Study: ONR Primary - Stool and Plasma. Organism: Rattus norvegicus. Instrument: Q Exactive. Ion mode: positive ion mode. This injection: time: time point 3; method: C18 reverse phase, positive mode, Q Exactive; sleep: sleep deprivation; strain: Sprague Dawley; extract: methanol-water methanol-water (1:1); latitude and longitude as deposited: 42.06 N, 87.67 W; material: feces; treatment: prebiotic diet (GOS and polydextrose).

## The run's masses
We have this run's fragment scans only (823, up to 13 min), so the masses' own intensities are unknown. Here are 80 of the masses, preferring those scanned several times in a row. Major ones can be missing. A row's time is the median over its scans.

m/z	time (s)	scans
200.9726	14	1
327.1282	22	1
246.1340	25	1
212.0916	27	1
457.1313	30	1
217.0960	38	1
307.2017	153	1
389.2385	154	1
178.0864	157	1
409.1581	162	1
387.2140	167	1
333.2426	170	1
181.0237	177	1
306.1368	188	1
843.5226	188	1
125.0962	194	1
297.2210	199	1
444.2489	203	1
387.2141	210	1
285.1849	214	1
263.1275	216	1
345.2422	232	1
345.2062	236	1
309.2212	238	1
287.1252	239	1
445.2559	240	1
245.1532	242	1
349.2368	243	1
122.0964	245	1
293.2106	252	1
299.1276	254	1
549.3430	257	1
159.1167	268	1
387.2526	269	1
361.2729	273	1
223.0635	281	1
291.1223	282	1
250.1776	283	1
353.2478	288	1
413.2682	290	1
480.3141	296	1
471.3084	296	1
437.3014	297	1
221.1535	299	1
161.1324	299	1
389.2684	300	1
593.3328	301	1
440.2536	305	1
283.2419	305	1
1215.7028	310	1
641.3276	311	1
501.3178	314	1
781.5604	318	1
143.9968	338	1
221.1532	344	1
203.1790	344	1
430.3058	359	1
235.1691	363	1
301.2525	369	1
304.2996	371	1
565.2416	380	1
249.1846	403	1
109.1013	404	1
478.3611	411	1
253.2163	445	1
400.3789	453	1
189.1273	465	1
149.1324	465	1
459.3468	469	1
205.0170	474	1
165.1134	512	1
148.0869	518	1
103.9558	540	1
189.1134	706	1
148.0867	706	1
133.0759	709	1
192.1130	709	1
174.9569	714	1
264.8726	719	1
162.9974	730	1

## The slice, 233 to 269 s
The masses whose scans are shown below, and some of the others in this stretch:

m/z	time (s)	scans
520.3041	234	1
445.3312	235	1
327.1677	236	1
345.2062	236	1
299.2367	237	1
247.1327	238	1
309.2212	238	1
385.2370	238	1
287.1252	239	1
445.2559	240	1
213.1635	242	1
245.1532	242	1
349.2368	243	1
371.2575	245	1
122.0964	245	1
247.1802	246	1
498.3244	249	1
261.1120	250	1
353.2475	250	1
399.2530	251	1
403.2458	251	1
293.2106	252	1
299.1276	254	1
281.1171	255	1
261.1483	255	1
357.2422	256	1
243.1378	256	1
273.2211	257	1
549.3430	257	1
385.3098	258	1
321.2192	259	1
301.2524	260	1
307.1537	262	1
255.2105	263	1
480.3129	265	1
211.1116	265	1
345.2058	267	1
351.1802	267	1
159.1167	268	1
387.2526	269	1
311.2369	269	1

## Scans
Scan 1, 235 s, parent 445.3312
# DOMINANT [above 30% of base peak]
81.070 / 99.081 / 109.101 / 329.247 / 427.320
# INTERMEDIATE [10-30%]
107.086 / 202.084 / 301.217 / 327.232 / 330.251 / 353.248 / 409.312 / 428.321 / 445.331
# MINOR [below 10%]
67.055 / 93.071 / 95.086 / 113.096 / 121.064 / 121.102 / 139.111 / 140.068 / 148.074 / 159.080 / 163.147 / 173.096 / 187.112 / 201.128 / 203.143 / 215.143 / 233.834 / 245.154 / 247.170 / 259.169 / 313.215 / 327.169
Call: Likely formula C28H44O4 ([M+H]+, ion C28H45O4+).
Peak formulas, by exact mass: 445.331 precursor; 427.320 C28H43O3+; 327.232 C22H31O2+; 301.217 C20H29O2+; 259.169 C17H23O2+; 247.170 C16H23O2+; 245.154 C16H21O2+; 215.143 C15H19O+; 203.143 C14H19O+; 201.128 C14H17O+; 187.112 C13H15O+; 173.096 C12H13O+; 159.080 C11H11O+; 139.111 C9H15O+; 121.102 C9H13+; 121.064 C8H9O+; 113.096 C7H13O+; 109.101 C8H13+; 107.086 C8H11+; 99.081 C6H11O+; 95.086 C7H11+; 93.071 C7H9+; 81.070 C6H9+; 67.055 C5H7+

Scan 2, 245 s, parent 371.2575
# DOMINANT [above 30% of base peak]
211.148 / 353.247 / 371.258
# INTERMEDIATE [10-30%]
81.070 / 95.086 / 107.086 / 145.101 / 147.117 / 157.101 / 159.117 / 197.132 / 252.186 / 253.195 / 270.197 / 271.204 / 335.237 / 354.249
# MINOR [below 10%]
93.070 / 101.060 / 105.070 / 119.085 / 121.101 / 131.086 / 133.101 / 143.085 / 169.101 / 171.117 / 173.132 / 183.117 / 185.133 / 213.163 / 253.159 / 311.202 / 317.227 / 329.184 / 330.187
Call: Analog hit: a known compound | CC(C=CC(=O)O)C1CCC2C3C(O)CC4CC(O)CCC4(C)C3CCC12C | [M+H-H2O]+ | delta -2.0157 | -H2. 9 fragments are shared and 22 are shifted. That gives C24H35O3+. The formula is firmer than the structure.
Peak formulas, by exact mass: 371.258 precursor; 353.247 C24H33O2+; 335.237 C24H31O+; 317.227 C24H29+; 253.195 C19H25+; 211.148 C16H19+; 197.132 C15H17+; 185.133 C14H17+; 183.117 C14H15+; 173.132 C13H17+; 171.117 C13H15+; 169.101 C13H13+; 159.117 C12H15+; 157.101 C12H13+; 147.117 C11H15+; 145.101 C11H13+; 143.085 C11H11+; 133.101 C10H13+; 131.086 C10H11+; 121.101 C9H13+; 119.085 C9H11+; 107.086 C8H11+; 105.070 C8H9+; 95.086 C7H11+; 93.070 C7H9+

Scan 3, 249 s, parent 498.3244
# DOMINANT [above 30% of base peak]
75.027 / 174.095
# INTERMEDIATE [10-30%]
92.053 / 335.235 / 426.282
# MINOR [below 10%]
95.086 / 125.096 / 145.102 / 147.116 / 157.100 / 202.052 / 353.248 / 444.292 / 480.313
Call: Likely formula C27H47NO5S ([M+H]+, ion C27H48NO5S+).
Peak formulas, by exact mass: 444.292 C27H42NO2S+; 426.282 C27H40NOS+; 353.248 C24H33O2+; 174.095 C8H16NOS+; 147.116 C11H15+; 145.102 C11H13+; 125.096 C8H13O+; 95.086 C7H11+; 92.053 C3H10NS+; 75.027 C3H7S+
Ranked candidates for C27H47NO5S [M+H]+: CSCCNC(=O)CCC(C)C1CCC2C3C(O)C(O)C4CC(O)CCC4(C)C3CC(O)C12C (in silico) 16%; CSCCNC(=O)CCC(C)C1C(O)CC2C3C(O)CC4CC(O)CCC4(C)C3CC(O)C21C (in silico) 4%; CSCCNC(=O)CCC(C)C1CCC2C3C(O)CC4(O)CC(O)CCC4(C)C3CC(O)C12C (in silico) 3%; something else 77%

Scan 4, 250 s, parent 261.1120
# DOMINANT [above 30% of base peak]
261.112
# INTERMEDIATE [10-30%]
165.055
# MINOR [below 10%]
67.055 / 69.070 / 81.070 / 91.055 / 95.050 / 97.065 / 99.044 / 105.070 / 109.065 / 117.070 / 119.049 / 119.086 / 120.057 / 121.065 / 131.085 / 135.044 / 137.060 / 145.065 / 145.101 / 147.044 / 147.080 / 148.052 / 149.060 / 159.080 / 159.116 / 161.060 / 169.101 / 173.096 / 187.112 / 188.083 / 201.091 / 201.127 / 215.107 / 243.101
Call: The ion is C15H17O4+.
Peak formulas, by exact mass: 261.112 precursor; 243.101 C15H15O3+; 215.107 C14H15O2+; 201.091 C13H13O2+; 187.112 C13H15O+; 173.096 C12H13O+; 169.101 C13H13+; 165.055 C9H9O3+; 161.060 C10H9O2+; 159.080 C11H11O+; 149.060 C9H9O2+; 148.052 C9H8O2+•; 147.080 C10H11O+; 147.044 C9H7O2+; 145.101 C11H13+; 145.065 C10H9O+; 137.060 C8H9O2+; 135.044 C8H7O2+; 131.085 C10H11+; 121.065 C8H9O+; 119.049 C8H7O+; 109.065 C7H9O+; 105.070 C8H9+; 99.044 C5H7O2+; 97.065 C6H9O+; 95.050 C6H7O+; 91.055 C7H7+; 81.070 C6H9+; 69.070 C5H9+; 67.055 C5H7+

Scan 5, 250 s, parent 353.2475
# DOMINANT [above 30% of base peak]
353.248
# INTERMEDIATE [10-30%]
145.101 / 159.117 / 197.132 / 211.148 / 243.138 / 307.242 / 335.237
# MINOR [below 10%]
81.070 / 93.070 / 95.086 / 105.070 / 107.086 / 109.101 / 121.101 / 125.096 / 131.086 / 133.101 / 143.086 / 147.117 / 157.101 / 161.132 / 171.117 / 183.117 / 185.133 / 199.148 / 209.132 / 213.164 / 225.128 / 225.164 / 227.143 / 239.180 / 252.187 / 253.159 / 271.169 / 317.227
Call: The ion is C24H33O2+. May be an in-source fragment.
Peak formulas, by exact mass: 353.248 precursor; 335.237 C24H31O+; 317.227 C24H29+; 307.242 C23H31+; 271.169 C18H23O2+; 253.159 C18H21O+; 252.187 C19H24+•; 243.138 C16H19O2+; 239.180 C18H23+; 227.143 C16H19O+; 225.164 C17H21+; 225.128 C16H17O+; 213.164 C16H21+; 211.148 C16H19+; 209.132 C16H17+; 199.148 C15H19+; 197.132 C15H17+; 185.133 C14H17+; 183.117 C14H15+; 171.117 C13H15+; 161.132 C12H17+; 159.117 C12H15+; 157.101 C12H13+; 147.117 C11H15+; 145.101 C11H13+; 143.086 C11H11+; 133.101 C10H13+; 131.086 C10H11+; 125.096 C8H13O+; 121.101 C9H13+; 109.101 C8H13+; 107.086 C8H11+; 105.070 C8H9+; 95.086 C7H11+; 93.070 C7H9+; 81.070 C6H9+

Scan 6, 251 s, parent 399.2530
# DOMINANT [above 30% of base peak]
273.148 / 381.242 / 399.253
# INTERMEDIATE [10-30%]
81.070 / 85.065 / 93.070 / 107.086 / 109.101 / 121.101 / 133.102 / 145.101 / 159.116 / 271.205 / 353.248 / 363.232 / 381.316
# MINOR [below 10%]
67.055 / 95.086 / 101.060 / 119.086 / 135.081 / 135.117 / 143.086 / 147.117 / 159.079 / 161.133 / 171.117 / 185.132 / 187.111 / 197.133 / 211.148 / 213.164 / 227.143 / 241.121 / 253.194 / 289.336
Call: The ion is C25H35O4+.
Peak formulas, by exact mass: 399.253 precursor; 381.242 C25H33O3+; 363.232 C25H31O2+; 353.248 C24H33O2+; 273.148 C17H21O3+; 227.143 C16H19O+; 213.164 C16H21+; 211.148 C16H19+; 197.133 C15H17+; 187.111 C13H15O+; 185.132 C14H17+; 171.117 C13H15+; 161.133 C12H17+; 159.116 C12H15+; 147.117 C11H15+; 145.101 C11H13+; 143.086 C11H11+; 135.117 C10H15+; 135.081 C9H11O+; 133.102 C10H13+; 121.101 C9H13+; 119.086 C9H11+; 109.101 C8H13+; 107.086 C8H11+; 101.060 C5H9O2+; 95.086 C7H11+; 93.070 C7H9+; 85.065 C5H9O+; 81.070 C6H9+; 67.055 C5H7+

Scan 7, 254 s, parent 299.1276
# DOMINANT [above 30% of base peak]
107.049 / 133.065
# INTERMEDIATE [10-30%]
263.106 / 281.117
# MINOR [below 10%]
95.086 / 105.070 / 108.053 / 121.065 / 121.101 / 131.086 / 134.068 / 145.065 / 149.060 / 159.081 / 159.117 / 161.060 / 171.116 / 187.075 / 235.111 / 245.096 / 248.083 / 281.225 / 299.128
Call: Putatively Enterolactone (C18H18O4, [M+H]+): C1(Cc2cccc(O)c2)COC(=O)C1Cc1cccc(O)c1.
Peak formulas, by exact mass: 299.128 precursor; 281.117 C18H17O3+; 263.106 C18H15O2+; 245.096 C18H13O+; 235.111 C17H15O+; 187.075 C12H11O2+; 161.060 C10H9O2+; 159.081 C11H11O+; 149.060 C9H9O2+; 145.065 C10H9O+; 133.065 C9H9O+; 121.065 C8H9O+; 107.049 C7H7O+ (piece *Cc1cccc(O)c1); 105.070 C8H9+

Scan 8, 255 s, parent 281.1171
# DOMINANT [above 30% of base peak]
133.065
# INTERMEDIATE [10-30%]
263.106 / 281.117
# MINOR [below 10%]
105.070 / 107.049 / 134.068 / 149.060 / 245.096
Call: Elutes with scan 7, and the two masses fit one molecule, C18H18O4, as [M+H]+ there and [M+H-H2O]+ here. That would make the ion C18H17O3+.
Peak formulas, by exact mass: 281.117 precursor; 263.106 C18H15O2+; 245.096 C18H13O+; 149.060 C9H9O2+; 133.065 C9H9O+; 107.049 C7H7O+

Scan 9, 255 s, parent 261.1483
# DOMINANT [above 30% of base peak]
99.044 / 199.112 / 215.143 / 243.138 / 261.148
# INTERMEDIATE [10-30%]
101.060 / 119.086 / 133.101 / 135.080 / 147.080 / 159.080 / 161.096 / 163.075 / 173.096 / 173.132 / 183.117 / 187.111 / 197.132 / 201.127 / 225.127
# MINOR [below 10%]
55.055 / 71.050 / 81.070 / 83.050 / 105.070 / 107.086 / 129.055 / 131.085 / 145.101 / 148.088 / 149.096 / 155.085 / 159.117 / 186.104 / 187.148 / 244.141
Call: Likely formula C16H20O3 ([M+H]+, ion C16H21O3+).
Peak formulas, by exact mass: 261.148 precursor; 243.138 C16H19O2+; 225.127 C16H17O+; 215.143 C15H19O+; 201.127 C14H17O+; 199.112 C14H15O+; 197.132 C15H17+; 187.148 C14H19+; 187.111 C13H15O+; 183.117 C14H15+; 173.132 C13H17+; 173.096 C12H13O+; 163.075 C10H11O2+; 161.096 C11H13O+; 159.117 C12H15+; 159.080 C11H11O+; 155.085 C12H11+; 149.096 C10H13O+; 147.080 C10H11O+; 145.101 C11H13+; 135.080 C9H11O+; 133.101 C10H13+; 131.085 C10H11+; 129.055 C6H9O3+; 119.086 C9H11+; 107.086 C8H11+; 105.070 C8H9+; 101.060 C5H9O2+; 99.044 C5H7O2+; 83.050 C5H7O+; 81.070 C6H9+; 71.050 C4H7O+; 55.055 C4H7+
Ranked candidates: CC(O)C=CC1C=CC(=O)C1=CCCCCCC(=O)O as [M+H-H2O]+ 5%; CC=CCC1C=CC(=O)C1=CCC1CCCC(=O)O1 as [M+H]+ 5%; something else 90%

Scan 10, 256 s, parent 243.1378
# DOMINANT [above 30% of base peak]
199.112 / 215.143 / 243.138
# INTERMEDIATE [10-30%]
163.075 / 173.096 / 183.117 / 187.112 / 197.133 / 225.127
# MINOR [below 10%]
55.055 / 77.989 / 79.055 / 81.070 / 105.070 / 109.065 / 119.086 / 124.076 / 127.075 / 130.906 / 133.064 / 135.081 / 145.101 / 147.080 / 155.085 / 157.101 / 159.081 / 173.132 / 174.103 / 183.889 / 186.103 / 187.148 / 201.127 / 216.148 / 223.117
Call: Comes out with scan 9, and the two masses fit one molecule, C16H20O3, as [M+H]+ there and [M+H-H2O]+ here. That would make the ion C16H19O2+.
Peak formulas, by exact mass: 243.138 precursor; 225.127 C16H17O+; 215.143 C15H19O+; 199.112 C14H15O+; 197.133 C15H17+; 187.148 C14H19+; 187.112 C13H15O+; 186.103 C13H14O+•; 183.117 C14H15+; 173.132 C13H17+; 173.096 C12H13O+; 163.075 C10H11O2+; 159.081 C11H11O+; 157.101 C12H13+; 155.085 C12H11+; 147.080 C10H11O+; 145.101 C11H13+; 135.081 C9H11O+; 133.064 C9H9O+; 127.075 C7H11O2+; 119.086 C9H11+; 109.065 C7H9O+; 105.070 C8H9+; 81.070 C6H9+; 79.055 C6H7+; 55.055 C4H7+

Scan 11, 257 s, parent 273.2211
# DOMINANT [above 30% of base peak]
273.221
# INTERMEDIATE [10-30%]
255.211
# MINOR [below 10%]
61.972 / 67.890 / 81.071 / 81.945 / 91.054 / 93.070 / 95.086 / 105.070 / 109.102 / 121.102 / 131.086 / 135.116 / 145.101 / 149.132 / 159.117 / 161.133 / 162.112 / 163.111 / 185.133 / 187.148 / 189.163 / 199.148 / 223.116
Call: The ion is C19H29O+.
Peak formulas, by exact mass: 273.221 precursor; 255.211 C19H27+; 199.148 C15H19+; 189.163 C14H21+; 187.148 C14H19+; 185.133 C14H17+; 161.133 C12H17+; 159.117 C12H15+; 149.132 C11H17+; 145.101 C11H13+; 131.086 C10H11+; 121.102 C9H13+; 109.102 C8H13+; 105.070 C8H9+; 95.086 C7H11+; 93.070 C7H9+; 91.054 C7H7+; 81.071 C6H9+

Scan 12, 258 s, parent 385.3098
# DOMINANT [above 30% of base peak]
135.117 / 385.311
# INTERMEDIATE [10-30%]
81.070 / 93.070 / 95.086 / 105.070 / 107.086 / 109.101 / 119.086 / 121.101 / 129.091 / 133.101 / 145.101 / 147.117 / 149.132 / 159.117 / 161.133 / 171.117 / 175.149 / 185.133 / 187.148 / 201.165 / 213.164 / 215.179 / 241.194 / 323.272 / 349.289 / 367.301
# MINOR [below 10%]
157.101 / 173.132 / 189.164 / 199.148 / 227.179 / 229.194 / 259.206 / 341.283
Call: The ion is C26H41O2+.
Peak formulas, by exact mass: 385.311 precursor; 367.301 C26H39O+; 349.289 C26H37+; 259.206 C18H27O+; 241.194 C18H25+; 229.194 C17H25+; 227.179 C17H23+; 215.179 C16H23+; 213.164 C16H21+; 201.165 C15H21+; 199.148 C15H19+; 189.164 C14H21+; 187.148 C14H19+; 185.133 C14H17+; 175.149 C13H19+; 173.132 C13H17+; 171.117 C13H15+; 161.133 C12H17+; 159.117 C12H15+; 157.101 C12H13+; 149.132 C11H17+; 147.117 C11H15+; 145.101 C11H13+; 135.117 C10H15+; 133.101 C10H13+; 129.091 C7H13O2+; 121.101 C9H13+; 119.086 C9H11+; 109.101 C8H13+; 107.086 C8H11+; 105.070 C8H9+; 95.086 C7H11+; 93.070 C7H9+; 81.070 C6H9+

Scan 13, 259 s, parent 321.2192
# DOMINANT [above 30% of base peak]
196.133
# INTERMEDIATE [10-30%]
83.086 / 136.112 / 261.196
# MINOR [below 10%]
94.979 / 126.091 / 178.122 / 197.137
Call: Low-mass fragments fit 136.112 C9H14N+, 126.091 C7H12NO+, 83.086 C6H11+.

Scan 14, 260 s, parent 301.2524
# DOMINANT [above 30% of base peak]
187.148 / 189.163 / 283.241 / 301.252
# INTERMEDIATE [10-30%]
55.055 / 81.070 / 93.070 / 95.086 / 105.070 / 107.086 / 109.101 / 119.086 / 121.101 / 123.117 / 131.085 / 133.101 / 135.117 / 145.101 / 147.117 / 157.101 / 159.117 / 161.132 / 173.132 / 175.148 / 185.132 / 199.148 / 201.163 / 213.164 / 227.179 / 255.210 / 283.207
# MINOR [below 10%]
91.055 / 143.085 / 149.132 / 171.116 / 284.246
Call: Level 3: related to the [M+H-H2O]+ ion of 22R-hydroxycholesterol (LMST01010086), CC(C)CCC(O)C(C)C1CCC2C3CC=C4CC(O)CCC4(C)C3CCC12C, with -C6H12 (-84.0939 Da). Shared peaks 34, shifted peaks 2. That gives C21H33O+. Treat the relationship as a lead only.
Peak formulas, by exact mass: 301.252 precursor; 283.241 C21H31+; 255.210 C19H27+; 227.179 C17H23+; 213.164 C16H21+; 201.163 C15H21+; 199.148 C15H19+; 189.163 C14H21+; 187.148 C14H19+; 185.132 C14H17+; 175.148 C13H19+; 173.132 C13H17+; 171.116 C13H15+; 161.132 C12H17+; 159.117 C12H15+; 157.101 C12H13+; 149.132 C11H17+; 147.117 C11H15+; 145.101 C11H13+; 143.085 C11H11+; 135.117 C10H15+; 133.101 C10H13+; 131.085 C10H11+; 123.117 C9H15+; 121.101 C9H13+; 119.086 C9H11+; 109.101 C8H13+; 107.086 C8H11+; 105.070 C8H9+; 95.086 C7H11+; 93.070 C7H9+; 91.055 C7H7+; 81.070 C6H9+; 55.055 C4H7+

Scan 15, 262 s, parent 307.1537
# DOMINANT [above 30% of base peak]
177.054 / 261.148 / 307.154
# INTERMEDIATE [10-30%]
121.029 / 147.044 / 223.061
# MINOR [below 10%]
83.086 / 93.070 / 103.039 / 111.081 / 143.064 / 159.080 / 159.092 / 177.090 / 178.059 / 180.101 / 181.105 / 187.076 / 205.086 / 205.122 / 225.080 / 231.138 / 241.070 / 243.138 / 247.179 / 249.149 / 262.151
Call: The ion is C17H23O5+.
Peak formulas, by exact mass: 307.154 precursor; 261.148 C16H21O3+; 223.061 C11H11O5+; 205.122 C13H17O2+; 177.054 C10H9O3+; 147.044 C9H7O2+; 121.029 C7H5O2+; 103.039 C4H7O3+; 83.086 C6H11+

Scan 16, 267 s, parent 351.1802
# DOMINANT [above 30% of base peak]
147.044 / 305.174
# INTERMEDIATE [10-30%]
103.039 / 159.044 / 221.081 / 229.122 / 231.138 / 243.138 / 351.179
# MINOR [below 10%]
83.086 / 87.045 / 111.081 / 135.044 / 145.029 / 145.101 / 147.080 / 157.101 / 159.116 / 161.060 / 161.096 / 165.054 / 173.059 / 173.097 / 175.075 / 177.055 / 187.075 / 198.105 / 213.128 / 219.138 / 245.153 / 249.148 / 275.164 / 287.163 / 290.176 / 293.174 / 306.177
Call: The ion is C19H27O6+.
Peak formulas, by exact mass: 351.179 precursor; 305.174 C18H25O4+; 293.174 C17H25O4+; 275.164 C17H23O3+; 249.148 C15H21O3+; 243.138 C16H19O2+; 231.138 C15H19O2+; 229.122 C15H17O2+; 221.081 C12H13O4+; 219.138 C14H19O2+; 213.128 C15H17O+; 187.075 C12H11O2+; 165.054 C9H9O3+; 161.060 C10H9O2+; 159.044 C10H7O2+; 147.044 C9H7O2+; 145.029 C9H5O2+; 135.044 C8H7O2+; 103.039 C4H7O3+; 87.045 C4H7O2+; 83.086 C6H11+

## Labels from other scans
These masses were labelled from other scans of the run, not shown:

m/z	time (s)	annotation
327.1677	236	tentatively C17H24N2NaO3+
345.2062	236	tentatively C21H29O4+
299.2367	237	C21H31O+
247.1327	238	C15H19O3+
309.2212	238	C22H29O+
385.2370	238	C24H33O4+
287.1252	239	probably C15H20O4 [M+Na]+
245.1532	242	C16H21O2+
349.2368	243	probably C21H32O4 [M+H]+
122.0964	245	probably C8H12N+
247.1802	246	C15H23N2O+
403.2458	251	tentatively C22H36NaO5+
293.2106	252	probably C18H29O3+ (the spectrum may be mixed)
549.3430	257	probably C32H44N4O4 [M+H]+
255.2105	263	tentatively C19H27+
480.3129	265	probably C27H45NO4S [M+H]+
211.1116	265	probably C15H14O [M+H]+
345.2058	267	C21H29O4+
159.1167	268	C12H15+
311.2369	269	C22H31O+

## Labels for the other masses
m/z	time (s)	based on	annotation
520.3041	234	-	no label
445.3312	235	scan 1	probably C28H44O4 [M+H]+
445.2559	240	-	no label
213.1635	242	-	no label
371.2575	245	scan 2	C24H35O3+
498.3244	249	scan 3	probably C27H47NO5S [M+H]+
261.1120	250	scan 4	C15H17O4+
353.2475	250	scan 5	C24H33O2+
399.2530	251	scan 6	C25H35O4+
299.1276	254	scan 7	putatively Enterolactone, C18H18O4 [M+H]+
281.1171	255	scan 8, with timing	probably [M+H-H2O]+ of the molecule that gives 299.1276 (putatively Enterolactone)
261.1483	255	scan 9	probably C16H20O3 [M+H]+
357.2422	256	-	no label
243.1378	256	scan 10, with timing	probably [M+H-H2O]+ of the molecule that gives 261.1483 (C16H20O3)
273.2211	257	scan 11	C19H29O+
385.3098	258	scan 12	C26H41O2+
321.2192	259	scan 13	no label
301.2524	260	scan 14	C21H33O+
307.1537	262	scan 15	C17H23O5+
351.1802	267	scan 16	C19H27O6+
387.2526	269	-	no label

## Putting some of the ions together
- At 254 s, 2 masses probably come from one molecule, putatively Enterolactone (C18H18O4): 299.1276 [M+H]+ and 281.1171 [M+H-H2O]+.
- At 255 s, 2 masses probably come from one molecule, C16H20O3: 261.1483 [M+H]+ and 243.1378 [M+H-H2O]+.